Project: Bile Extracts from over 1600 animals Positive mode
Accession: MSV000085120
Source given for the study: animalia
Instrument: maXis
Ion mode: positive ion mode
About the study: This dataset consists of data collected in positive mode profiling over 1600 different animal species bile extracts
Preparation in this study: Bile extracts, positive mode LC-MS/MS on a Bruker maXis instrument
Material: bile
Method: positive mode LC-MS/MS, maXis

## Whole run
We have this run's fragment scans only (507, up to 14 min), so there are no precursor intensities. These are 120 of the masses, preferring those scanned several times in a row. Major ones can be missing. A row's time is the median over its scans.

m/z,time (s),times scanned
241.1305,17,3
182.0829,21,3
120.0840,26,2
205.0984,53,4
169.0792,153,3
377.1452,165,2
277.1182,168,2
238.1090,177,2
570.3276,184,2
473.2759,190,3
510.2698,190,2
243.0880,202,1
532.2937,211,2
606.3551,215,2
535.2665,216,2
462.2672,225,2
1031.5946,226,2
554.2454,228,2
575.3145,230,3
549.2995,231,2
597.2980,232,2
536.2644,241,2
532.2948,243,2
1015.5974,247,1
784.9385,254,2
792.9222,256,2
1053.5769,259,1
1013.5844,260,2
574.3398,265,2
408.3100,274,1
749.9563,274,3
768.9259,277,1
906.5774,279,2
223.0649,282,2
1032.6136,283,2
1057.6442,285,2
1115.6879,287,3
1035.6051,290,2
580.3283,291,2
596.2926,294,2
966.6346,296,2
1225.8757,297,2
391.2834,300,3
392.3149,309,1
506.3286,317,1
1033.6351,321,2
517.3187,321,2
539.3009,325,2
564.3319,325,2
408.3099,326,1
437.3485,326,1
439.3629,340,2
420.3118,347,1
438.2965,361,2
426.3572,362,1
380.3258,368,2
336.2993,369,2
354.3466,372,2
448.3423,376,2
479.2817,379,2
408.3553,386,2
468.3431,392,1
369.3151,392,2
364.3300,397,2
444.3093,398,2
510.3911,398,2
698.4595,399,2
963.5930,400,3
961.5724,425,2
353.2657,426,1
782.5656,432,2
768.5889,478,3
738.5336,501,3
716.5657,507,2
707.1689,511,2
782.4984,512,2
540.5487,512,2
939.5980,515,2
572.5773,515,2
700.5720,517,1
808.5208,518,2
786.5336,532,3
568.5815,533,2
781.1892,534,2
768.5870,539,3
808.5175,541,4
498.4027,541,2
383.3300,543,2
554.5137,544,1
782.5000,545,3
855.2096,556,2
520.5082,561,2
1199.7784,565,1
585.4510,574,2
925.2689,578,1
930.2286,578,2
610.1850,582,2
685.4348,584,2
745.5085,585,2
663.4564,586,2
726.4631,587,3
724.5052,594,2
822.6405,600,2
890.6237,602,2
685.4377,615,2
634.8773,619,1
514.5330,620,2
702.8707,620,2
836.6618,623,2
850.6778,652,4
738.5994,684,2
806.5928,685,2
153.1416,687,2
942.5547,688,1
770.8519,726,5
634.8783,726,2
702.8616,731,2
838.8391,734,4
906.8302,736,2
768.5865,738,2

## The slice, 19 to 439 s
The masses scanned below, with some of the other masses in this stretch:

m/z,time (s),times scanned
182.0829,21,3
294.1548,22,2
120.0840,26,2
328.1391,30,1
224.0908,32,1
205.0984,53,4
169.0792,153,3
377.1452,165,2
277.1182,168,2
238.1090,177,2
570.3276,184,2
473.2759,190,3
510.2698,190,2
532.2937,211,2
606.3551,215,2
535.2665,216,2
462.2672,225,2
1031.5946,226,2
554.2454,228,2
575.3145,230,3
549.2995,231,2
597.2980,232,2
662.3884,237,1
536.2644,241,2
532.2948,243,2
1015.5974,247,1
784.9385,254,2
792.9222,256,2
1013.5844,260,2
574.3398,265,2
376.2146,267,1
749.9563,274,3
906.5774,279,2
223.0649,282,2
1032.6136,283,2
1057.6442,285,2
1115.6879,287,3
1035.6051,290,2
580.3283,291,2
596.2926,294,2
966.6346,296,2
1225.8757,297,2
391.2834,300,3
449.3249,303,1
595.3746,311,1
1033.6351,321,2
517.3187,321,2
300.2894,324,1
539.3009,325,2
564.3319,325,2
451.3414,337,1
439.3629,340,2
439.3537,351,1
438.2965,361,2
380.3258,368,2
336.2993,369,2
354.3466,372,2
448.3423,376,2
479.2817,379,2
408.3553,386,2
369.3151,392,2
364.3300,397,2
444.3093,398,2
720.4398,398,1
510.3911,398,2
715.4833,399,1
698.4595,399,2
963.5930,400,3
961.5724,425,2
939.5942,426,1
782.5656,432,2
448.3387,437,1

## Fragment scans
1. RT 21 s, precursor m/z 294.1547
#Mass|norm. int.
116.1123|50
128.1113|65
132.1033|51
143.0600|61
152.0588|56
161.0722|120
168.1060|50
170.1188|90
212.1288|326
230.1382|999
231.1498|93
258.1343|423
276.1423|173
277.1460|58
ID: Ion C12H24NO7+, likely [M+H]+ of C12H23NO7; structure open. Likely class: Carboxylic acids and derivatives.
Peaks: 132.1033 C6H14NO2+; 170.1188 C9H16NO2+; 212.1288 C11H18NO3+; 230.1382 C11H20NO4+ (CH2O2 + H2O lost); 258.1343 C12H20NO5+ (2 H2O lost); 276.1423 C12H22NO6+ (H2O lost)

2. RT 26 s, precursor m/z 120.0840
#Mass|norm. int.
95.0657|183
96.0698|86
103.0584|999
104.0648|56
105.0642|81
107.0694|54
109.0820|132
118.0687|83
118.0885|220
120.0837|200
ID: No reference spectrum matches. Ranked ion formulas (unconfirmed): C5H14NS+, score 0.53. Top candidate: [M+H]+ of C5H13NS. Neutral losses: NH3 to 103.0584.

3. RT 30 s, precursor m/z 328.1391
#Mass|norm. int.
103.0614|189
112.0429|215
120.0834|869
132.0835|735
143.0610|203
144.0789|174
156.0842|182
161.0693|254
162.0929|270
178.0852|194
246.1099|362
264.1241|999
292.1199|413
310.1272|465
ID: Ion C15H22NO7+, likely [M+H]+ of C15H21NO7; structure open.
Peaks: 162.0929 C10H12NO+; 264.1241 C14H18NO4+ (CH2O2 + H2O lost); 292.1199 C15H18NO5+ (2 H2O lost); 310.1272 C15H20NO6+ (H2O lost)

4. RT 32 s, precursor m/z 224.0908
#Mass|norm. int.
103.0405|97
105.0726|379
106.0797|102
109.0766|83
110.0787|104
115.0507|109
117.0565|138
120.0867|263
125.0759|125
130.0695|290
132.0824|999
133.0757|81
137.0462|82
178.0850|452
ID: Ion C11H14NO4+, likely [M+H]+ of C11H13NO4; structure open.

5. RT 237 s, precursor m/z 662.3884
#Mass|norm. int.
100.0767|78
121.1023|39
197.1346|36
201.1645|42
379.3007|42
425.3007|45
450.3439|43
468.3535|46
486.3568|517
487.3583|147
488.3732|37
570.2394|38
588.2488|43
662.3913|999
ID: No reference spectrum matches. Ranked ion formulas (unconfirmed): C36H56NO10+, score 0.13. Neutral losses: C6H8O6 to 486.3568. Small ions: 121.1023 C9H13+.

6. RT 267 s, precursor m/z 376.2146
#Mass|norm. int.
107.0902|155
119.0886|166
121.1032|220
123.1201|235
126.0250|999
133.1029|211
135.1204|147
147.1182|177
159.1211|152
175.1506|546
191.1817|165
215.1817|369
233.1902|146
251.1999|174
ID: Best ion formula, uncertain: C18H34NO5S+.
Peaks: 119.0886 C6H15S+; 121.1032 C9H13+; 133.1029 C10H13+; 147.1182 C11H15+; 159.1211 C9H19S+; 191.1817 C14H23+; 233.1902 C16H25O+; 251.1999 C16H27O2+

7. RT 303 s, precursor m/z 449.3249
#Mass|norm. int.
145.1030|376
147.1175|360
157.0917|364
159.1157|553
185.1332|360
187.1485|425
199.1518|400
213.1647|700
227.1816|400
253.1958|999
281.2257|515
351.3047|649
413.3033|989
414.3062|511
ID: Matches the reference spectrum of Varanic acid. Formula C27H46O6, ion [M+H-H2O]+, structure CC(CCC(O)C(C)C(=O)O)C1CCC2C3C(O)CC4CC(O)CCC4(C)C3CC(O)C12C. (Steroids and steroid derivatives).
Peaks: 145.1030 C11H13+; 147.1175 C11H15+; 159.1157 C12H15+; 185.1332 C14H17+; 187.1485 C14H19+; 213.1647 C16H21+; 227.1816 C17H23+; 351.3047 C26H39+; 413.3033 C27H41O3+ (2 H2O lost)

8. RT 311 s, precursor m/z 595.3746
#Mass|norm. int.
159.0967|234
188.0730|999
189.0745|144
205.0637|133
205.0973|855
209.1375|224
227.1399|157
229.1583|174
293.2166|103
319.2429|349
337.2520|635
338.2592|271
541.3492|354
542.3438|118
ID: C35H50N2O6, [M+H]+: Trp-CA or an isomer (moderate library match). CC(CCC(=O)NC(Cc1c[nH]c2ccccc12)C(=O)O)C1CCC2C3C(O)CC4CC(O)CCC4(C)C3CC(O)C12C The isomer Trp-bMCA (CC(CCC(=O)NC(Cc1c[nH]c2ccccc12)C(=O)O)C1CCC2C3C(O)C(O)C4CC(O)CCC4(C)C3CCC12C) fits about as well.
Peaks: 188.0730 C11H10NO2+; 205.0973 C11H13N2O2+; 209.1375 C9H21O5+; 227.1399 C11H19N2O3+; 541.3492 C35H45N2O3+ (3 H2O lost); 542.3438 C32H48NO6+ (C3H3N lost)

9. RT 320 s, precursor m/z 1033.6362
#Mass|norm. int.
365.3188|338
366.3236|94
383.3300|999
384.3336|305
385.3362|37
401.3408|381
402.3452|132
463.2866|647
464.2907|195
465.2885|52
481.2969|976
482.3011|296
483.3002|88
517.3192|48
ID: Best ion formula, uncertain: C54H97O14S2+.
Peaks: 365.3188 C27H41+; 383.3300 C27H43O+; 401.3408 C27H45O2+

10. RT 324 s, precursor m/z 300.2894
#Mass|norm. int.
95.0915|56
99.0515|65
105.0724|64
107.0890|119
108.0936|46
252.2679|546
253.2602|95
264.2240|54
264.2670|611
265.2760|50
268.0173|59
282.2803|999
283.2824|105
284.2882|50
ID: Ion C18H38NO2+, likely [M+H]+ of C18H37NO2; structure open.
Peaks: 252.2679 C17H34N+ (CH4O2 lost); 264.2670 C18H34N+ (2 H2O lost); 282.2803 C18H36NO+ (H2O lost)

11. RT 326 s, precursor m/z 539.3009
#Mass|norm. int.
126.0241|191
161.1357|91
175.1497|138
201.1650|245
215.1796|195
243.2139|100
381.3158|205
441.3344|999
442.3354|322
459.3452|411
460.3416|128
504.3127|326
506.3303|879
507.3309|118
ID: Ion C27H48NaO7S+, likely [M+Na]+ of C27H48O7S; structure open. Likely class: Steroids and steroid derivatives.
Peaks: 161.1357 C9H21S+; 175.1497 C13H19+; 201.1650 C15H21+; 441.3344 C27H46NaO3+ (H2O4S lost); 459.3452 C27H48NaO4+ (SO3 lost)

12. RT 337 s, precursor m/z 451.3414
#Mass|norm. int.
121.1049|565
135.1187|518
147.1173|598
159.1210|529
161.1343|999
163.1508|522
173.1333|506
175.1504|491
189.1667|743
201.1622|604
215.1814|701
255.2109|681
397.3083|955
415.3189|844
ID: [M+H]+ of C27H46O5; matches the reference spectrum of CC(CCC(O)C(C)C(=O)O)C1CCC2C3C(O)CC4CC(O)CCC4(C)C3CCC12C.
Peaks: 135.1187 C10H15+; 147.1173 C11H15+; 161.1343 C12H17+; 163.1508 C12H19+; 173.1333 C13H17+; 175.1504 C13H19+; 189.1667 C14H21+; 215.1814 C16H23+; 397.3083 C27H41O2+ (3 H2O lost); 415.3189 C27H43O3+ (2 H2O lost)

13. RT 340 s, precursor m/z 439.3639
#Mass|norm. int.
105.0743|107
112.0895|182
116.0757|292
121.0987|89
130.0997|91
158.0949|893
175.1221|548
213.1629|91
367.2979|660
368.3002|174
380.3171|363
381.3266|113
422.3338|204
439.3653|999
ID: Likely the lipid FA 18:1 amide of arginine (C24H46N4O3, [M+H]+). This scan alone may not settle the call.
Peaks: 121.0987 C4H13N2O2+; 175.1221 C11H15N2+; 367.2979 C21H39N2O3+ (C3H8N2 lost); 380.3171 C23H42NO3+ (CH5N3 lost); 381.3266 C21H41N4O2+ (C3H6O lost); 439.3653 C24H47N4O3+ (precursor)

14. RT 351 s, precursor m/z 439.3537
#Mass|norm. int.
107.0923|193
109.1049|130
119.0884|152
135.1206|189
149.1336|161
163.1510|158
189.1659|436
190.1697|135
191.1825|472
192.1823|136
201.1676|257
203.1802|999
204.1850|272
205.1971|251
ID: The ion is C30H47O2+. Likely class: Prenol lipids. This scan alone may not settle the call.
Peaks: 149.1336 C11H17+; 189.1659 C14H21+; 191.1825 C14H23+; 203.1802 C15H23+; 205.1971 C15H25+

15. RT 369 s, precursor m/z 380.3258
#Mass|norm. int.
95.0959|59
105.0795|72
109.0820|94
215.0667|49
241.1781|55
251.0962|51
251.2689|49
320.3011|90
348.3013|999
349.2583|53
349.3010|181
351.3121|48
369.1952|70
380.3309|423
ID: Best ion formula, uncertain: C22H42N3O2+. This scan alone may not settle the call.
Peaks: 348.3013 C21H38N3O+ (CH4O lost); 380.3309 C22H42N3O2+ (precursor)

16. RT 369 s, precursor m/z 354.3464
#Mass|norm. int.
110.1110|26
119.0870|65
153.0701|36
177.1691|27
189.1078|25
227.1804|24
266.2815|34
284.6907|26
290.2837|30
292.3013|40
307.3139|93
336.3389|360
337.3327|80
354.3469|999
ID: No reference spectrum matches. Ranked ion formulas (unconfirmed): C21H44N3O+, score 0.60. Top candidate: [M+H]+ of C21H43N3O. Assuming C21H44N3O+: assigned product ions: 336.3389 C21H42N3+, 307.3139 C20H39N2+, 292.3013 C20H38N+, 290.2837 C20H36N+, 119.0870 C9H11+. Neutral losses: H2O to 336.3389.

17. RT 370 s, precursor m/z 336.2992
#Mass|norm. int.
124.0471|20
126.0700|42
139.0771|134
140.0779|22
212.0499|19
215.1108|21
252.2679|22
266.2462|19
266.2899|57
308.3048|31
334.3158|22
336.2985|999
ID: Best ion formula, uncertain: C20H38N3O+. This scan alone may not settle the call.

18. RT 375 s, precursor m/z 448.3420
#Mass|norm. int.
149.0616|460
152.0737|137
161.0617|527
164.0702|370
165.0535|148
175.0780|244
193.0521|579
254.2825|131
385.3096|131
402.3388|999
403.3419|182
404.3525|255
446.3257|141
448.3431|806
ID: The ion is C27H46NO4+.
Peaks: 149.0616 C9H9O2+; 161.0617 C10H9O2+; 164.0702 C9H10NO2+; 165.0535 C9H9O3+; 175.0780 C11H11O2+; 193.0521 C10H9O4+; 254.2825 C17H36N+; 385.3096 C26H41O2+ (CH5NO2 lost); 402.3388 C26H44NO2+ (CH2O2 lost); 404.3525 C26H46NO2+ (CO2 lost); 448.3431 C27H46NO4+ (precursor)

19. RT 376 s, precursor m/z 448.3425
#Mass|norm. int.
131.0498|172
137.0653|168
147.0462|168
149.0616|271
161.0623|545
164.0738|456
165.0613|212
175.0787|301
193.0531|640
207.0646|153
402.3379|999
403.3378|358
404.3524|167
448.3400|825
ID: Best ion formula, uncertain: C27H46NO4+.
Peaks: 131.0498 C9H7O+; 147.0462 C9H7O2+; 149.0616 C9H9O2+; 161.0623 C10H9O2+; 207.0646 C11H11O4+; 402.3379 C26H44NO2+ (CH2O2 lost); 404.3524 C26H46NO2+ (CO2 lost); 448.3400 C27H46NO4+ (precursor)

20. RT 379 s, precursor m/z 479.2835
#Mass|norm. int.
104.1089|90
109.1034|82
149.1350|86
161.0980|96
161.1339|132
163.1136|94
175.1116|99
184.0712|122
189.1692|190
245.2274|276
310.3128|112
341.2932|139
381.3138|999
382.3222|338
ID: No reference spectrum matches. No formula scored well. Small ions: 149.1350 C11H17+, 109.1034 C8H13+, 104.1089 C5H14NO+.

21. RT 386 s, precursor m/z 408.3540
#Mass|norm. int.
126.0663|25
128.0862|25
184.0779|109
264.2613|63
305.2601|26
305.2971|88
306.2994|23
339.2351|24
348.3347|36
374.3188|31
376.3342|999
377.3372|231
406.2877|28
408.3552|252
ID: Best ion formula, uncertain: C24H46N3O2+. This scan alone may not settle the call.
Peaks: 305.2971 C20H37N2+; 376.3342 C23H42N3O+ (CH4O lost)

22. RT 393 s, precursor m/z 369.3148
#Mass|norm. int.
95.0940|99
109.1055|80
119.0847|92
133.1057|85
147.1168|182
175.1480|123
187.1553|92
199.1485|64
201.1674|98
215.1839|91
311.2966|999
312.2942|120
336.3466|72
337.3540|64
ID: Best ion formula, uncertain: C26H41O+. This scan alone may not settle the call. Some main peaks are unassigned, so the spectrum may be mixed.

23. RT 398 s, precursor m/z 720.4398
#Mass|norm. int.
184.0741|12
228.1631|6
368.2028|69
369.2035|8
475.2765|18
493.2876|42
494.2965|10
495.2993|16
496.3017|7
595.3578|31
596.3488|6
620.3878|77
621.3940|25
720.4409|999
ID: The ion is C36H63N3NaO10+. Likely class: Peptidomimetics. This ion alone may not settle the call.

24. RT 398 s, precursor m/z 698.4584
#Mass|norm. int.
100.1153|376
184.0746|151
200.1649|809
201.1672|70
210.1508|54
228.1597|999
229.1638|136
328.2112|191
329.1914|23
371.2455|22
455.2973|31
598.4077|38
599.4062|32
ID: The ion is C36H64N3O10+. Likely class: Peptidomimetics.
Peaks: 200.1649 C11H22NO2+; 210.1508 C12H20NO2+; 228.1597 C12H22NO3+

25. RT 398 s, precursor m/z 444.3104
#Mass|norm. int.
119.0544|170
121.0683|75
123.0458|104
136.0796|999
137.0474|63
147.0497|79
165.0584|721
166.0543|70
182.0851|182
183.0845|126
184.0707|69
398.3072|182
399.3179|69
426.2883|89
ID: Ion C27H42NO4+, likely [M+H]+ of C27H41NO4; structure open. Some main peaks are unassigned, so the spectrum may be mixed.

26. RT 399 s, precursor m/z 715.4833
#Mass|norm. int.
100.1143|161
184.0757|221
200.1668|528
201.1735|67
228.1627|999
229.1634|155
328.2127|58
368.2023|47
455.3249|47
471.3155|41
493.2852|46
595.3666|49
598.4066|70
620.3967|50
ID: Best ion formula, uncertain: C36H67N4O10+. Likely class: Peptidomimetics.
Peaks: 100.1143 C6H14N+; 184.0757 C12H10NO+; 200.1668 C11H22NO2+; 493.2852 C21H41N4O9+; 598.4066 C31H56N3O8+; 620.3967 C33H54N3O8+

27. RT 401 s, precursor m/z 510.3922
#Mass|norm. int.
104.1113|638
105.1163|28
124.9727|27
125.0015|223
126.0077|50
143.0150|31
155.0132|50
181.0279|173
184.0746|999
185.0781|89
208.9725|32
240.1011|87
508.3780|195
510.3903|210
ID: Likely the lipid LPC O-18:0 (C26H56NO6P, [M+H]+).
Peaks: 125.0015 C2H6O4P+; 510.3903 C26H57NO6P+ (precursor)

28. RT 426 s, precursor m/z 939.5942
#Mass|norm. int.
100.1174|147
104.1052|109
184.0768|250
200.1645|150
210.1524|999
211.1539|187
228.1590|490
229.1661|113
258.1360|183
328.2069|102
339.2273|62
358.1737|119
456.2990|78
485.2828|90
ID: Best ion formula, uncertain: C56H84NaO10+. This ion alone may not settle the call. Some main peaks are unassigned, so the spectrum may be mixed.

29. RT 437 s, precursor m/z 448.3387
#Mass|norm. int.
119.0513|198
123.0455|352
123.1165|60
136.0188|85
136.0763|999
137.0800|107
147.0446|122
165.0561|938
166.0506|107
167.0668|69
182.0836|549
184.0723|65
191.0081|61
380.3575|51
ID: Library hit: CCCCCCCCCCCCCCCCCC(=O)NC(Cc1ccc(O)cc1)C(=O)O; C27H45NO4; [M+H]+. Chain isomers are possible.
Peaks: 119.0513 C8H7O+; 123.0455 C7H7O2+; 136.0763 C8H10NO+; 147.0446 C9H7O2+; 165.0561 C9H9O3+; 182.0836 C9H12NO3+

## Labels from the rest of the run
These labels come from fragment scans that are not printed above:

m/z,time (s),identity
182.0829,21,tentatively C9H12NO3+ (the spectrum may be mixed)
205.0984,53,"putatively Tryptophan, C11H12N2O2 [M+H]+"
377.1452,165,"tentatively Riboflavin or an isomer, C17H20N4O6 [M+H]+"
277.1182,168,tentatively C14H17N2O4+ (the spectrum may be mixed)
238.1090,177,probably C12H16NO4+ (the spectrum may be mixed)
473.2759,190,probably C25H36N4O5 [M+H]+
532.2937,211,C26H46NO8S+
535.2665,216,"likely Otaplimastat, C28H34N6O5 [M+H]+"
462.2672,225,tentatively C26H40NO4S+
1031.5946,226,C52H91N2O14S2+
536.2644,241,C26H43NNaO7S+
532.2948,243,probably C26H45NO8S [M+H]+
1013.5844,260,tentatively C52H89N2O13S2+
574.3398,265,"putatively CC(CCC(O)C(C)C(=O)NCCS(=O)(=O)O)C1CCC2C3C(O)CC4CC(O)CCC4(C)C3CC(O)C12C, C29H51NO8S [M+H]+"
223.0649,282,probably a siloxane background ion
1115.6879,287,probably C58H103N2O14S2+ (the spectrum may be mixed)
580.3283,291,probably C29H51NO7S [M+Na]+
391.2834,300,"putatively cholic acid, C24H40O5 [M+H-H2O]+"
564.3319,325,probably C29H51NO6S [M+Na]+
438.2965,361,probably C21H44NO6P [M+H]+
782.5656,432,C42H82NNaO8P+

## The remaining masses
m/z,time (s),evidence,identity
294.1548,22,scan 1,probably C12H23NO7 [M+H]+
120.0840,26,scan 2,unknown
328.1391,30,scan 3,probably C15H21NO7 [M+H]+
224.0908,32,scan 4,probably C11H13NO4 [M+H]+
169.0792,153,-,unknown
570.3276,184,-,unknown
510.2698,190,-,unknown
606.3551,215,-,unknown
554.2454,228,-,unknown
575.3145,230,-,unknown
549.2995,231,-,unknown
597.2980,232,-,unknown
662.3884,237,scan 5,unknown
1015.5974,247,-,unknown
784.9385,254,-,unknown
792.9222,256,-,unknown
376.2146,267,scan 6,tentatively C18H34NO5S+
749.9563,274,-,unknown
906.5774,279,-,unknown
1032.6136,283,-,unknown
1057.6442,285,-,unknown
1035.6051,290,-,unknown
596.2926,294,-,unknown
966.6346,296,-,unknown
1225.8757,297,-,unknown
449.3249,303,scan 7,"putatively Varanic acid, C27H46O6 [M+H-H2O]+"
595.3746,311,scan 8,"tentatively Trp-CA or an isomer, C35H50N2O6 [M+H]+"
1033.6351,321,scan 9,tentatively C54H97O14S2+
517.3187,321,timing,probably [M+H]+ of the molecule that gives 539.3009 (C27H48O7S)
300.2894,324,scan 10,probably C18H37NO2 [M+H]+
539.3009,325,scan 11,probably C27H48O7S [M+Na]+
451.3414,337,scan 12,"putatively CC(CCC(O)C(C)C(=O)O)C1CCC2C3C(O)CC4CC(O)CCC4(C)C3CCC12C, C27H46O5 [M+H]+"
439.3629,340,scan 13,"likely FA 18:1 amide of arginine, C24H46N4O3 [M+H]+"
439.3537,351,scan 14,probably C30H47O2+
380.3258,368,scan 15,tentatively C22H42N3O2+
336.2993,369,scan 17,tentatively C20H38N3O+
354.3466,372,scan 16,unknown
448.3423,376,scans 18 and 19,C27H46NO4+
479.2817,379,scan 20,unknown
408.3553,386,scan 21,tentatively C24H46N3O2+
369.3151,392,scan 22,tentatively C26H41O+ (the spectrum may be mixed)
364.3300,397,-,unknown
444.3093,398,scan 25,probably C27H41NO4 [M+H]+ (the spectrum may be mixed)
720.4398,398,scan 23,probably C36H63N3NaO10+
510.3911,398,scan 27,"likely LPC O-18:0, C26H56NO6P [M+H]+"
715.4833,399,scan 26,tentatively C36H67N4O10+
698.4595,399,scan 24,C36H64N3O10+
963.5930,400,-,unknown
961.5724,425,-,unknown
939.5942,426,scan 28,tentatively C56H84NaO10+ (the spectrum may be mixed)
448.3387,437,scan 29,"putatively CCCCCCCCCCCCCCCCCC(=O)NC(Cc1ccc(O)cc1)C(=O)O or an isomer, C27H45NO4 [M+H]+"

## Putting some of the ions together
- At 325 s, 2 masses probably come from one molecule, C27H48O7S: 539.3009 [M+Na]+ and 517.3187 [M+H]+.